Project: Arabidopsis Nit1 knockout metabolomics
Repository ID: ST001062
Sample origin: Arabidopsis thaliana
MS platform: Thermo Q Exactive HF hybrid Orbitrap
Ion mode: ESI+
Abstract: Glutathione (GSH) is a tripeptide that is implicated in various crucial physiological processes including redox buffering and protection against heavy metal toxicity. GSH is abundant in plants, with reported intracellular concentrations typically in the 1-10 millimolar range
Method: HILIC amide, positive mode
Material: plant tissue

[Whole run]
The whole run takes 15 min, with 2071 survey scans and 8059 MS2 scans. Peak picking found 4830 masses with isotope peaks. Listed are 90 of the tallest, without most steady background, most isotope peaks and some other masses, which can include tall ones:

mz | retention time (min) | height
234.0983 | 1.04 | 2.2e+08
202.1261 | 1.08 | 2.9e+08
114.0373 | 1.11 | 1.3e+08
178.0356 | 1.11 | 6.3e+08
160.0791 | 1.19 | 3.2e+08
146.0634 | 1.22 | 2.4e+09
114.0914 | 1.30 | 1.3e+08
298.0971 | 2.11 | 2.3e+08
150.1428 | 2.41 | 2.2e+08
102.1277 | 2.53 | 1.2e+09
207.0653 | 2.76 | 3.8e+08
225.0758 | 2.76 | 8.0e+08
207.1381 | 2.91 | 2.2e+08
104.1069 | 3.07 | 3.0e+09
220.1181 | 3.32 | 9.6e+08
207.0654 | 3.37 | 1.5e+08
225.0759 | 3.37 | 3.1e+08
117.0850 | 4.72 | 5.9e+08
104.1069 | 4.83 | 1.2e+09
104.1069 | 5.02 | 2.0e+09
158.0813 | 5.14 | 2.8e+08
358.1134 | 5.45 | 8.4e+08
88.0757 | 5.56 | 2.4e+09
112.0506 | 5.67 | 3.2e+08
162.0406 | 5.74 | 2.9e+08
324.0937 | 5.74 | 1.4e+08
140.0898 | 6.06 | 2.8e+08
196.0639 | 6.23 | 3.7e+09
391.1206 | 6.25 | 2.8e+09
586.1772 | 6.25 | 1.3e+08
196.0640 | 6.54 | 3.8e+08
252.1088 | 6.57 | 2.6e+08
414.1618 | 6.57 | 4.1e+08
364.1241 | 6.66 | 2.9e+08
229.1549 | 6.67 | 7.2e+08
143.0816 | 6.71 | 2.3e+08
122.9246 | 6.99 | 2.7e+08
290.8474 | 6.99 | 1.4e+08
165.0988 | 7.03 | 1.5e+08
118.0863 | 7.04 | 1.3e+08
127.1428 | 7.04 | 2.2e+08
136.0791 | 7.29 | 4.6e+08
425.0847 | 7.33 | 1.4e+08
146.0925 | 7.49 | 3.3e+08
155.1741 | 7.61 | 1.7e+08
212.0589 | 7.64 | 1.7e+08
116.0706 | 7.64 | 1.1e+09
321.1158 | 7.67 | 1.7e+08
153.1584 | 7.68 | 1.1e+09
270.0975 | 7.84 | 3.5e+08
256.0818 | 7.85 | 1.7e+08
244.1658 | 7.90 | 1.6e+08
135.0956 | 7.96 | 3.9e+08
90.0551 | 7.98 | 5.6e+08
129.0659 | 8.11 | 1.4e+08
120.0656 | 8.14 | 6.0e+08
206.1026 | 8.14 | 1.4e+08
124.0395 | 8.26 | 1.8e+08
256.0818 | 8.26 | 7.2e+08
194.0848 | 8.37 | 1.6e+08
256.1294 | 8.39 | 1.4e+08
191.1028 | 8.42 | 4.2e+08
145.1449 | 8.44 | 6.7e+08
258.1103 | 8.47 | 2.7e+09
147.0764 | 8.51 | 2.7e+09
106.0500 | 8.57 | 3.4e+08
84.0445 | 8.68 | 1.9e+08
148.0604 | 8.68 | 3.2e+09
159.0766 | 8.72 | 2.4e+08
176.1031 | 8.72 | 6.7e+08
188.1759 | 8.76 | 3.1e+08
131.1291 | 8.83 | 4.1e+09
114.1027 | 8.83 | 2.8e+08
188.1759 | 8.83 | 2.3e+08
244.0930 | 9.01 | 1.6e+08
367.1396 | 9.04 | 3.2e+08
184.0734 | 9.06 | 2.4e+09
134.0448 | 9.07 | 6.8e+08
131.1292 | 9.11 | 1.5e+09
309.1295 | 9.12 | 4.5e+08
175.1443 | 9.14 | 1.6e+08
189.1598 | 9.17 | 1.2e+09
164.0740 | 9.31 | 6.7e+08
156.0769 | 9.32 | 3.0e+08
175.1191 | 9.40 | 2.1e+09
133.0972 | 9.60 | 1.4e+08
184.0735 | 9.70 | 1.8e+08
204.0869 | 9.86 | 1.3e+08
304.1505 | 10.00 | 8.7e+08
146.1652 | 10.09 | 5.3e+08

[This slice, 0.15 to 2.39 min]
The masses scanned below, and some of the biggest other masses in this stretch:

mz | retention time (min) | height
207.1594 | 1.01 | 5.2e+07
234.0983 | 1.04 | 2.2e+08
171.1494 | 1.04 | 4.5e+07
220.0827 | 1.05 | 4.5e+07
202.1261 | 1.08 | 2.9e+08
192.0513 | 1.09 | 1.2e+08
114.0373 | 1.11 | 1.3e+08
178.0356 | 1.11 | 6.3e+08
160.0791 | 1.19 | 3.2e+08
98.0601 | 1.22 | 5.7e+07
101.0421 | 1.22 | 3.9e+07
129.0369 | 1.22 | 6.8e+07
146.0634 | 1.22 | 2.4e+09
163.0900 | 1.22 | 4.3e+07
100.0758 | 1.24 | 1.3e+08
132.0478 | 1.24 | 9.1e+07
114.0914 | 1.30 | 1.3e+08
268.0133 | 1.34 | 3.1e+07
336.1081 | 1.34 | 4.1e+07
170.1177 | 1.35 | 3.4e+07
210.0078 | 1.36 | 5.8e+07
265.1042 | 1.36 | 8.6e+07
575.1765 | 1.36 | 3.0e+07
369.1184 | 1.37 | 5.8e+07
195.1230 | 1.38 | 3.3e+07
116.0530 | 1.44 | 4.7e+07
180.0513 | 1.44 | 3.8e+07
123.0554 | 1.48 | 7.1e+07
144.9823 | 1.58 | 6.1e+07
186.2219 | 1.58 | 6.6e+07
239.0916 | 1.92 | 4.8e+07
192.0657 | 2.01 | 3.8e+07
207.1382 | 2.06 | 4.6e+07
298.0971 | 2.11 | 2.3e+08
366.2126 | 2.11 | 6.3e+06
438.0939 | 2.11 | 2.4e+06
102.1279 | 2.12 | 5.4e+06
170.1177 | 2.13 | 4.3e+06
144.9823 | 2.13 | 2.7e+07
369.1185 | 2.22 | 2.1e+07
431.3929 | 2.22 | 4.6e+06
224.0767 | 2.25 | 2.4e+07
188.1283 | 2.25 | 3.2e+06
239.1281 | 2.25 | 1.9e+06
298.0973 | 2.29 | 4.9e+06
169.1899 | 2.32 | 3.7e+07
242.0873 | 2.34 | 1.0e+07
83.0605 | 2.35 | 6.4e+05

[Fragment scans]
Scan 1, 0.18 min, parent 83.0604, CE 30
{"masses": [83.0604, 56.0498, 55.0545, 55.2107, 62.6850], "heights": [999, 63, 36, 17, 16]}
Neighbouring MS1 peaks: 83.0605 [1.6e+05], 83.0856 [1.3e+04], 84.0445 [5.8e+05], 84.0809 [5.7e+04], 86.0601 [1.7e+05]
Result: Ion C4H7N2+, likely [M+H]+ of C4H6N2; structure open.

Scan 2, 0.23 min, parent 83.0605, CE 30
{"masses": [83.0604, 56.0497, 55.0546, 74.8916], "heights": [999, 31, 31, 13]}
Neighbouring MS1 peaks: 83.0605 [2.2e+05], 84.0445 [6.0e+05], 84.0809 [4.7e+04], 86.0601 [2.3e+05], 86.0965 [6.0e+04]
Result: Ion C4H7N2+, likely [M+H]+ of C4H6N2; structure open.

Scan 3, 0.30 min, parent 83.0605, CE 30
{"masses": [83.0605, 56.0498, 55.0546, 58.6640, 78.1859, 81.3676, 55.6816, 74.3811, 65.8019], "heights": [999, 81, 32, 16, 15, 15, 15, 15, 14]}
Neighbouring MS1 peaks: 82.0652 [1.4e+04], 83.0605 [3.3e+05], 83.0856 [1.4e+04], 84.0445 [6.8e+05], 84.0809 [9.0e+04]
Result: Ion C4H7N2+, likely [M+H]+ of C4H6N2; structure open.

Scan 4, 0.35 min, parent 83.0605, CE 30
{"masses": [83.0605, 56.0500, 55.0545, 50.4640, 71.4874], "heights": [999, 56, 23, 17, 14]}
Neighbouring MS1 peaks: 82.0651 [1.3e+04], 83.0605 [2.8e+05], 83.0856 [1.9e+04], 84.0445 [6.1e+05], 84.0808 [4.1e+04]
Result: Ion C4H7N2+, likely [M+H]+ of C4H6N2; structure open. (p = 0.93).
Possible structures for C4H6N2 [M+H]+ (probability):
Fomepizole, Cc1cn[nH]c1 9%
4-methylimidazole, Cc1cnc[nH]1 5%
N-methylpyrazole, Cn1cccn1 4%
5-methyl-1H-pyrazole, Cc1ccn[nH]1 3%
1-Methylimidazole, Cn1ccnc1 3%
not listed 76%
Assigned peaks:
56.0500 C3H6N+
83.0605 C4H7N2+ precursor

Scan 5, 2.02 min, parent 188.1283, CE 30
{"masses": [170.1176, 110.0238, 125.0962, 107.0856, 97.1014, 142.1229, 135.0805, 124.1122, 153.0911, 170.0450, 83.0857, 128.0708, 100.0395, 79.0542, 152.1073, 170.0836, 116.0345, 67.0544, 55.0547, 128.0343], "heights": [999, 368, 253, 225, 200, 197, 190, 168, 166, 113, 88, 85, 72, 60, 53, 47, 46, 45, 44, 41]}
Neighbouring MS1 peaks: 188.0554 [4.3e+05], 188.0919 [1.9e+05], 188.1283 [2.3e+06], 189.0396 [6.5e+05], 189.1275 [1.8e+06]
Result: Ion C9H18NO3+, likely [M+H]+ of C9H17NO3; structure open. (p = 0.94). Likely class: Fatty Acyls.
Possible structures for C9H17NO3 [M+H]+ (probability):
9-amino-9-oxononanoic acid, NC(=O)CCCCCCCC(=O)O 34%
8-amino-7-oxononanoic acid, CC(N)C(=O)CCCCCC(=O)O 7%
8-amino-2-methyl-8-oxooctanoic acid, CC(CCCCCC(N)=O)C(=O)O 5%
not listed 54%
Assigned peaks:
55.0547 C4H7+
67.0544 C5H7+
79.0542 C6H7+
83.0857 C6H11+
97.1014 C7H13+
100.0395 C4H6NO2+
107.0856 C8H11+
116.0345 C4H6NO3+
124.1122 C8H14N+
125.0962 C8H13O+
128.0708 C6H10NO2+
135.0805 C9H11O+
142.1229 C8H16NO+
152.1073 C9H14NO+
153.0911 C9H13O2+
170.1176 C9H16NO2+

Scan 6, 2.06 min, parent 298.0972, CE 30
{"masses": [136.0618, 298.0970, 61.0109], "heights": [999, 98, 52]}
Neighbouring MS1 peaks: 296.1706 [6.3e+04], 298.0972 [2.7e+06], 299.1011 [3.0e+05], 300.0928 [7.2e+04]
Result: Level 2: 5'-methylthioadenosine | C11H15N5O3S | [M+H]+ | CSCC1OC(n2cnc3c(N)ncnc32)C(O)C1O.
Assigned peaks:
61.0109 C2H5S+
136.0618 C5H6N5+ protonated adenine
298.0970 C11H16N5O3S+ precursor

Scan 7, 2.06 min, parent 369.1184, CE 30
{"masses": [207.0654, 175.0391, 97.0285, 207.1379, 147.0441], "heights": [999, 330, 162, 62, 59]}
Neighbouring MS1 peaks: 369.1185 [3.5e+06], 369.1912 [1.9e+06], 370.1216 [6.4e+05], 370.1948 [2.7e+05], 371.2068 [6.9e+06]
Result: Ion formula C17H21O9+; adduct and structure open. (p = 1.00).
Assigned peaks:
97.0285 C5H5O2+
147.0441 C9H7O2+
175.0391 C10H7O3+
207.0654 C11H11O4+
207.1379 C13H19O2+

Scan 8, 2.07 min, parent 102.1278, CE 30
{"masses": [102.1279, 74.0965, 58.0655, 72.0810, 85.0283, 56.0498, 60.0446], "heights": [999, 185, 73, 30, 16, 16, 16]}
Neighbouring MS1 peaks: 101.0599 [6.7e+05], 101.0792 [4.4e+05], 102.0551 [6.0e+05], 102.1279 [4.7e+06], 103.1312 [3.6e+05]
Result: Ion C6H16N+, likely [M+H]+ of C6H15N; structure open. (p = 0.91).
Possible structures for C6H15N [M+H]+ (probability):
Triethylamine, CCN(CC)CC 45%
not listed 55%
Assigned peaks:
58.0655 C3H8N+
72.0810 C4H10N+
74.0965 C4H12N+
102.1279 C6H16N+ precursor

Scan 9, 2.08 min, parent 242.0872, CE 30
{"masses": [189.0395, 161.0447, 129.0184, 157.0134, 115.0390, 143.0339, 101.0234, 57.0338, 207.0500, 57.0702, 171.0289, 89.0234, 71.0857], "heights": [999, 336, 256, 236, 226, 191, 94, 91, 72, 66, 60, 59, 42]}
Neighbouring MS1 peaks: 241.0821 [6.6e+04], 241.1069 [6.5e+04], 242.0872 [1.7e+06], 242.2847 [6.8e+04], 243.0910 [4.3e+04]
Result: Ion C7H16NO8+, likely [M+NH4]+ of C7H12O8; structure open. (p = 1.00).
Possible structures for C7H12O8 [M+NH4]+ (probability):
2,3,5-trihydroxy-4-methoxyhexanedioic acid, COC(C(O)C(=O)O)C(O)C(O)C(=O)O 7%
3,4,5,6-tetrahydroxy-4-methoxyoxane-2-carboxylic acid, COC1(O)C(O)C(O)OC(C(=O)O)C1O 4%
3,4,5,6-tetrahydroxy-3-methoxyoxane-2-carboxylic acid, COC1(O)C(C(=O)O)OC(O)C(O)C1O 4%
2,3,4-trihydroxy-5-methoxyhexanedioic acid, COC(C(=O)O)C(O)C(O)C(O)C(=O)O (in silico) 3%
not listed 82%
Assigned peaks:
57.0338 C3H5O+
57.0702 C4H9+
71.0857 C5H11+
89.0234 C3H5O3+
101.0234 C4H5O3+
115.0390 C5H7O3+
129.0184 C5H5O4+
143.0339 C6H7O4+
157.0134 C6H5O5+
161.0447 C6H9O5+
171.0289 C7H7O5+
189.0395 C7H9O6+
207.0500 C7H11O7+

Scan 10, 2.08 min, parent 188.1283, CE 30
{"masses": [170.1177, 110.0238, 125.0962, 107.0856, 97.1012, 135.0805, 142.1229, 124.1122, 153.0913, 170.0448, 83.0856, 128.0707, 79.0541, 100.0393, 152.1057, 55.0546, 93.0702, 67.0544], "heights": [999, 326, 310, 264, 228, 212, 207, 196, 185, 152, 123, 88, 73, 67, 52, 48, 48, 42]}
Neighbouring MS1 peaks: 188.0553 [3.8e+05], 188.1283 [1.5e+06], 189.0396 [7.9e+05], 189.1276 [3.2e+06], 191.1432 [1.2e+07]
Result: Ion C9H18NO3+, likely [M+H]+ of C9H17NO3; structure open. (p = 0.95).
Possible structures for C9H17NO3 [M+H]+ (probability):
9-amino-9-oxononanoic acid, NC(=O)CCCCCCCC(=O)O 34%
8-amino-7-oxononanoic acid, CC(N)C(=O)CCCCCC(=O)O 7%
8-amino-2-methyl-8-oxooctanoic acid, CC(CCCCCC(N)=O)C(=O)O 5%
not listed 54%
Assigned peaks:
55.0546 C4H7+
67.0544 C5H7+
79.0541 C6H7+
83.0856 C6H11+
93.0702 C7H9+
97.1012 C7H13+
100.0393 C4H6NO2+
107.0856 C8H11+
124.1122 C8H14N+
125.0962 C8H13O+
128.0707 C6H10NO2+
135.0805 C9H11O+
142.1229 C8H16NO+
153.0913 C9H13O2+
170.1177 C9H16NO2+

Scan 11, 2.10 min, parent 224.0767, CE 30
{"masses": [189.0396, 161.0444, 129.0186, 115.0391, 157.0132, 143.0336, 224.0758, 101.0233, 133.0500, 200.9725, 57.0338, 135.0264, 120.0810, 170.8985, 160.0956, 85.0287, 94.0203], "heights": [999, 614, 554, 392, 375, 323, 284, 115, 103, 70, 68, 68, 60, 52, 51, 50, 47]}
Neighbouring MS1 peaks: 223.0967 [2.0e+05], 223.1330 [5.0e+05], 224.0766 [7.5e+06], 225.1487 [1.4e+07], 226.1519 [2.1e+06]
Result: Ion C7H14NO7+, likely [M+NH4]+ of C7H10O7; structure open. (p = 0.97).
Assigned peaks:
57.0338 C3H5O+
85.0287 C4H5O2+
101.0233 C4H5O3+
115.0391 C5H7O3+
129.0186 C5H5O4+
133.0500 C5H9O4+
143.0336 C6H7O4+
157.0132 C6H5O5+
161.0444 C6H9O5+
189.0396 C7H9O6+
224.0758 C7H14NO7+ precursor

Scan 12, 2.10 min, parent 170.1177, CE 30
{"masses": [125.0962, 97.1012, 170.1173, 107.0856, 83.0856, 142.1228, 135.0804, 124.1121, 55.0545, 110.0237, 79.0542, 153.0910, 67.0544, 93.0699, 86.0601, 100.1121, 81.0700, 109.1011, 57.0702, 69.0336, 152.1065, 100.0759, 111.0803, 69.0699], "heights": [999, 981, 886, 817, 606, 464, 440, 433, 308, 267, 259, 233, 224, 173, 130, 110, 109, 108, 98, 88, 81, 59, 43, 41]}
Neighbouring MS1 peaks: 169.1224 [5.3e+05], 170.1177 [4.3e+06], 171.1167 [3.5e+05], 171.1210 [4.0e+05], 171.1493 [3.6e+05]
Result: Ion formula C9H16NO2+; adduct and structure open. (p = 1.00).
Assigned peaks:
55.0545 C4H7+
57.0702 C4H9+
67.0544 C5H7+
69.0336 C4H5O+
69.0699 C5H9+
79.0542 C6H7+
81.0700 C6H9+
83.0856 C6H11+
86.0601 C4H8NO+
93.0699 C7H9+
97.1012 C7H13+
100.0759 C5H10NO+
100.1121 C6H14N+
107.0856 C8H11+
109.1011 C8H13+
111.0803 C7H11O+
124.1121 C8H14N+
125.0962 C8H13O+
135.0804 C9H11O+
142.1228 C8H16NO+
152.1065 C9H14NO+
153.0910 C9H13O2+
170.1173 C9H16NO2+ precursor

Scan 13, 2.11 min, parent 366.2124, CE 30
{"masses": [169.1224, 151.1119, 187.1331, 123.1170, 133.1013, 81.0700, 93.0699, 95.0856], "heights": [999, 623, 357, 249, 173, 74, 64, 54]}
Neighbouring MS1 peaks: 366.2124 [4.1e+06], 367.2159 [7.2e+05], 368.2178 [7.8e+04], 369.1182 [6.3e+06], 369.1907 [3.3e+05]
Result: Ion C16H32NO8+, likely [M+NH4]+ of C16H28O8; structure open. (p = 0.99).
Assigned peaks:
81.0700 C6H9+
93.0699 C7H9+
95.0856 C7H11+
123.1170 C9H15+
133.1013 C10H13+
151.1119 C10H15O+
169.1224 C10H17O2+
187.1331 C10H19O3+

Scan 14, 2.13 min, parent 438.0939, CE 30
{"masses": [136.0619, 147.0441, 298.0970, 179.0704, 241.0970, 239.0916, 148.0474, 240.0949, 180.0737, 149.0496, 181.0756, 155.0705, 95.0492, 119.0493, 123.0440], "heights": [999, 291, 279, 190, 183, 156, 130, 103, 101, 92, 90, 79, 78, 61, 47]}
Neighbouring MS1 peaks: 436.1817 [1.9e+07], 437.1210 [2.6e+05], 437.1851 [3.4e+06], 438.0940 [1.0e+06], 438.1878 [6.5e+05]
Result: Small ions: 155.0705 C8H11O3+, 136.0619 C5H6N5+, 95.0492 C6H7O+. No confident formula. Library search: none.

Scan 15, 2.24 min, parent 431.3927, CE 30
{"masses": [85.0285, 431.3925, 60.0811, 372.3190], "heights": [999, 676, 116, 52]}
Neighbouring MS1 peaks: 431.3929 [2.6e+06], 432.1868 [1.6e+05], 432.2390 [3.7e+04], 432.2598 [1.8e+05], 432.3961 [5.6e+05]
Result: Ion formula C25H52NO4+; adduct and structure open. What was isolated is the M+1 isotope of that ion. (p = 0.95)

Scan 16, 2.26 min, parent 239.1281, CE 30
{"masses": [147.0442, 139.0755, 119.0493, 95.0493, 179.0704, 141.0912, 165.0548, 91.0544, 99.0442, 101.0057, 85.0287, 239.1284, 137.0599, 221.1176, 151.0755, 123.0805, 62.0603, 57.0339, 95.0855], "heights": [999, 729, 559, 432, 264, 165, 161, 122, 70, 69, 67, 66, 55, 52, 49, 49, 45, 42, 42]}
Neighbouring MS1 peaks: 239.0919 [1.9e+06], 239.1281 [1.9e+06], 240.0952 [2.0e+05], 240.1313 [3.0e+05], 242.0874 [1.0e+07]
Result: Ion C13H19O4+, likely [M+H]+ of C13H18O4; structure open. (p = 0.87) The spectrum may be mixed.
Assigned peaks:
57.0339 C3H5O+
85.0287 C4H5O2+
91.0544 C7H7+
95.0493 C6H7O+
95.0855 C7H11+
99.0442 C5H7O2+
119.0493 C8H7O+
123.0805 C8H11O+
137.0599 C8H9O2+
139.0755 C8H11O2+
141.0912 C8H13O2+
151.0755 C9H11O2+
165.0548 C9H9O3+
179.0704 C10H11O3+
221.1176 C13H17O3+
239.1284 C13H19O4+ precursor

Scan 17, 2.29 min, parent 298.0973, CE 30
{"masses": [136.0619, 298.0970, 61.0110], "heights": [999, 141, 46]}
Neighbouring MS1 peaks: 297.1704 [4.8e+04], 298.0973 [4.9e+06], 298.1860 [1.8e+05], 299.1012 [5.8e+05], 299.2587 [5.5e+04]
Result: Neutral formula C11H15N5O3S ([M+H]+); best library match 5'-methylthioadenosine, SMILES CSCC1OC(n2cnc3c(N)ncnc32)C(O)C1O.
Assigned peaks:
61.0110 C2H5S+
136.0619 C5H6N5+ protonated adenine
298.0970 C11H16N5O3S+ precursor

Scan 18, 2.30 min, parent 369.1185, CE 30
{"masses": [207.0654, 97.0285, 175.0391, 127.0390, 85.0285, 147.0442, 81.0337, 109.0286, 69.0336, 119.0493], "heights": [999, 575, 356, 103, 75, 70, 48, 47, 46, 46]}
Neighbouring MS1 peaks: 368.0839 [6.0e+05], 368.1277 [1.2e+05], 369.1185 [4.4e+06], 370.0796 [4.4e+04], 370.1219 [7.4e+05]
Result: Ion formula C17H21O9+; adduct and structure open. (p = 1.00).
Assigned peaks:
69.0336 C4H5O+
81.0337 C5H5O+
85.0285 C4H5O2+
97.0285 C5H5O2+
109.0286 C6H5O2+
119.0493 C8H7O+
127.0390 C6H7O3+
147.0442 C9H7O2+
175.0391 C10H7O3+
207.0654 C11H11O4+

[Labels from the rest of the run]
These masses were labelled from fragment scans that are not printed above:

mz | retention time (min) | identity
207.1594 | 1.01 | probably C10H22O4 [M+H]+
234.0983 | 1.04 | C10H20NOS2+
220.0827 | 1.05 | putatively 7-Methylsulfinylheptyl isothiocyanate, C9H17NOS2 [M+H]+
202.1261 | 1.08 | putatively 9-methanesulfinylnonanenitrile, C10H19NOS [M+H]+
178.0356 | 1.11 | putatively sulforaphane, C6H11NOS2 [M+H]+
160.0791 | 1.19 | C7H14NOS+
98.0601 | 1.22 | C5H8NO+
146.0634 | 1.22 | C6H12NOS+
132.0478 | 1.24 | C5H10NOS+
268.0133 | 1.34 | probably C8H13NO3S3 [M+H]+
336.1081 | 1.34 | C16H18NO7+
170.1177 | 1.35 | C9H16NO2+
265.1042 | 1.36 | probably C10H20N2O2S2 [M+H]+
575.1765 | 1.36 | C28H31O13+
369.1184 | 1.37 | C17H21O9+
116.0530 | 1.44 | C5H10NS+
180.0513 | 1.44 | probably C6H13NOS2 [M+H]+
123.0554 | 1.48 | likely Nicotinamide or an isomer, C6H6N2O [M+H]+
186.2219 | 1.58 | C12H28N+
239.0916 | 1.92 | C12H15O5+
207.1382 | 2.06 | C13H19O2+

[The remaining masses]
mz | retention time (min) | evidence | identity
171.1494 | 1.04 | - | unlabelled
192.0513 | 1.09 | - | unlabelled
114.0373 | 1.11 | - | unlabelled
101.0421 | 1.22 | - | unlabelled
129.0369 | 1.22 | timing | probably [M+H-NH3]+ of the molecule that gives 146.0634 (C6H11NOS)
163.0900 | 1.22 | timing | probably [M+NH4]+ of the molecule that gives 146.0634 (C6H11NOS)
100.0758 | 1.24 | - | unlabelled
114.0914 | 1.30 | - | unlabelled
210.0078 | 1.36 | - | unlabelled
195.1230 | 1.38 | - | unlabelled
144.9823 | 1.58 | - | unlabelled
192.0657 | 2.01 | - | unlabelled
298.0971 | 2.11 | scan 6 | putatively 5'-methylthioadenosine, C11H15N5O3S [M+H]+
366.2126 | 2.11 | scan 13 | probably C16H28O8 [M+NH4]+
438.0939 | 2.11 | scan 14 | unlabelled
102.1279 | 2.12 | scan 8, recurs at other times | probably C6H15N [M+H]+ (perhaps background, or a peak's tail)
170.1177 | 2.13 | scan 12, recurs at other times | C9H16NO2+ (perhaps background, or a peak's tail)
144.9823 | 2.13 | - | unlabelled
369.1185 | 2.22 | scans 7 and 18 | C17H21O9+
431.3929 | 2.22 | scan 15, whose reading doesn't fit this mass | unlabelled
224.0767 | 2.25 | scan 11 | probably C7H10O7 [M+NH4]+
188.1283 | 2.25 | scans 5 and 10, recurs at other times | probably C9H17NO3 [M+H]+ (perhaps background, or a peak's tail)
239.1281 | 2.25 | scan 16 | probably C13H18O4 [M+H]+ (the spectrum may be mixed)
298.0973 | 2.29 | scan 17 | putatively 5'-methylthioadenosine, C11H15N5O3S [M+H]+
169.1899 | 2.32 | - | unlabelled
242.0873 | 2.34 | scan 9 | probably C7H12O8 [M+NH4]+
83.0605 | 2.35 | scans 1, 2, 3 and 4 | probably C4H6N2 [M+H]+

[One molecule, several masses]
- At 1.22 min, 3 masses probably come from one molecule, C6H11NOS: 146.0634 [M+H]+, 163.0900 [M+NH4]+ and 129.0369 [M+H-NH3]+.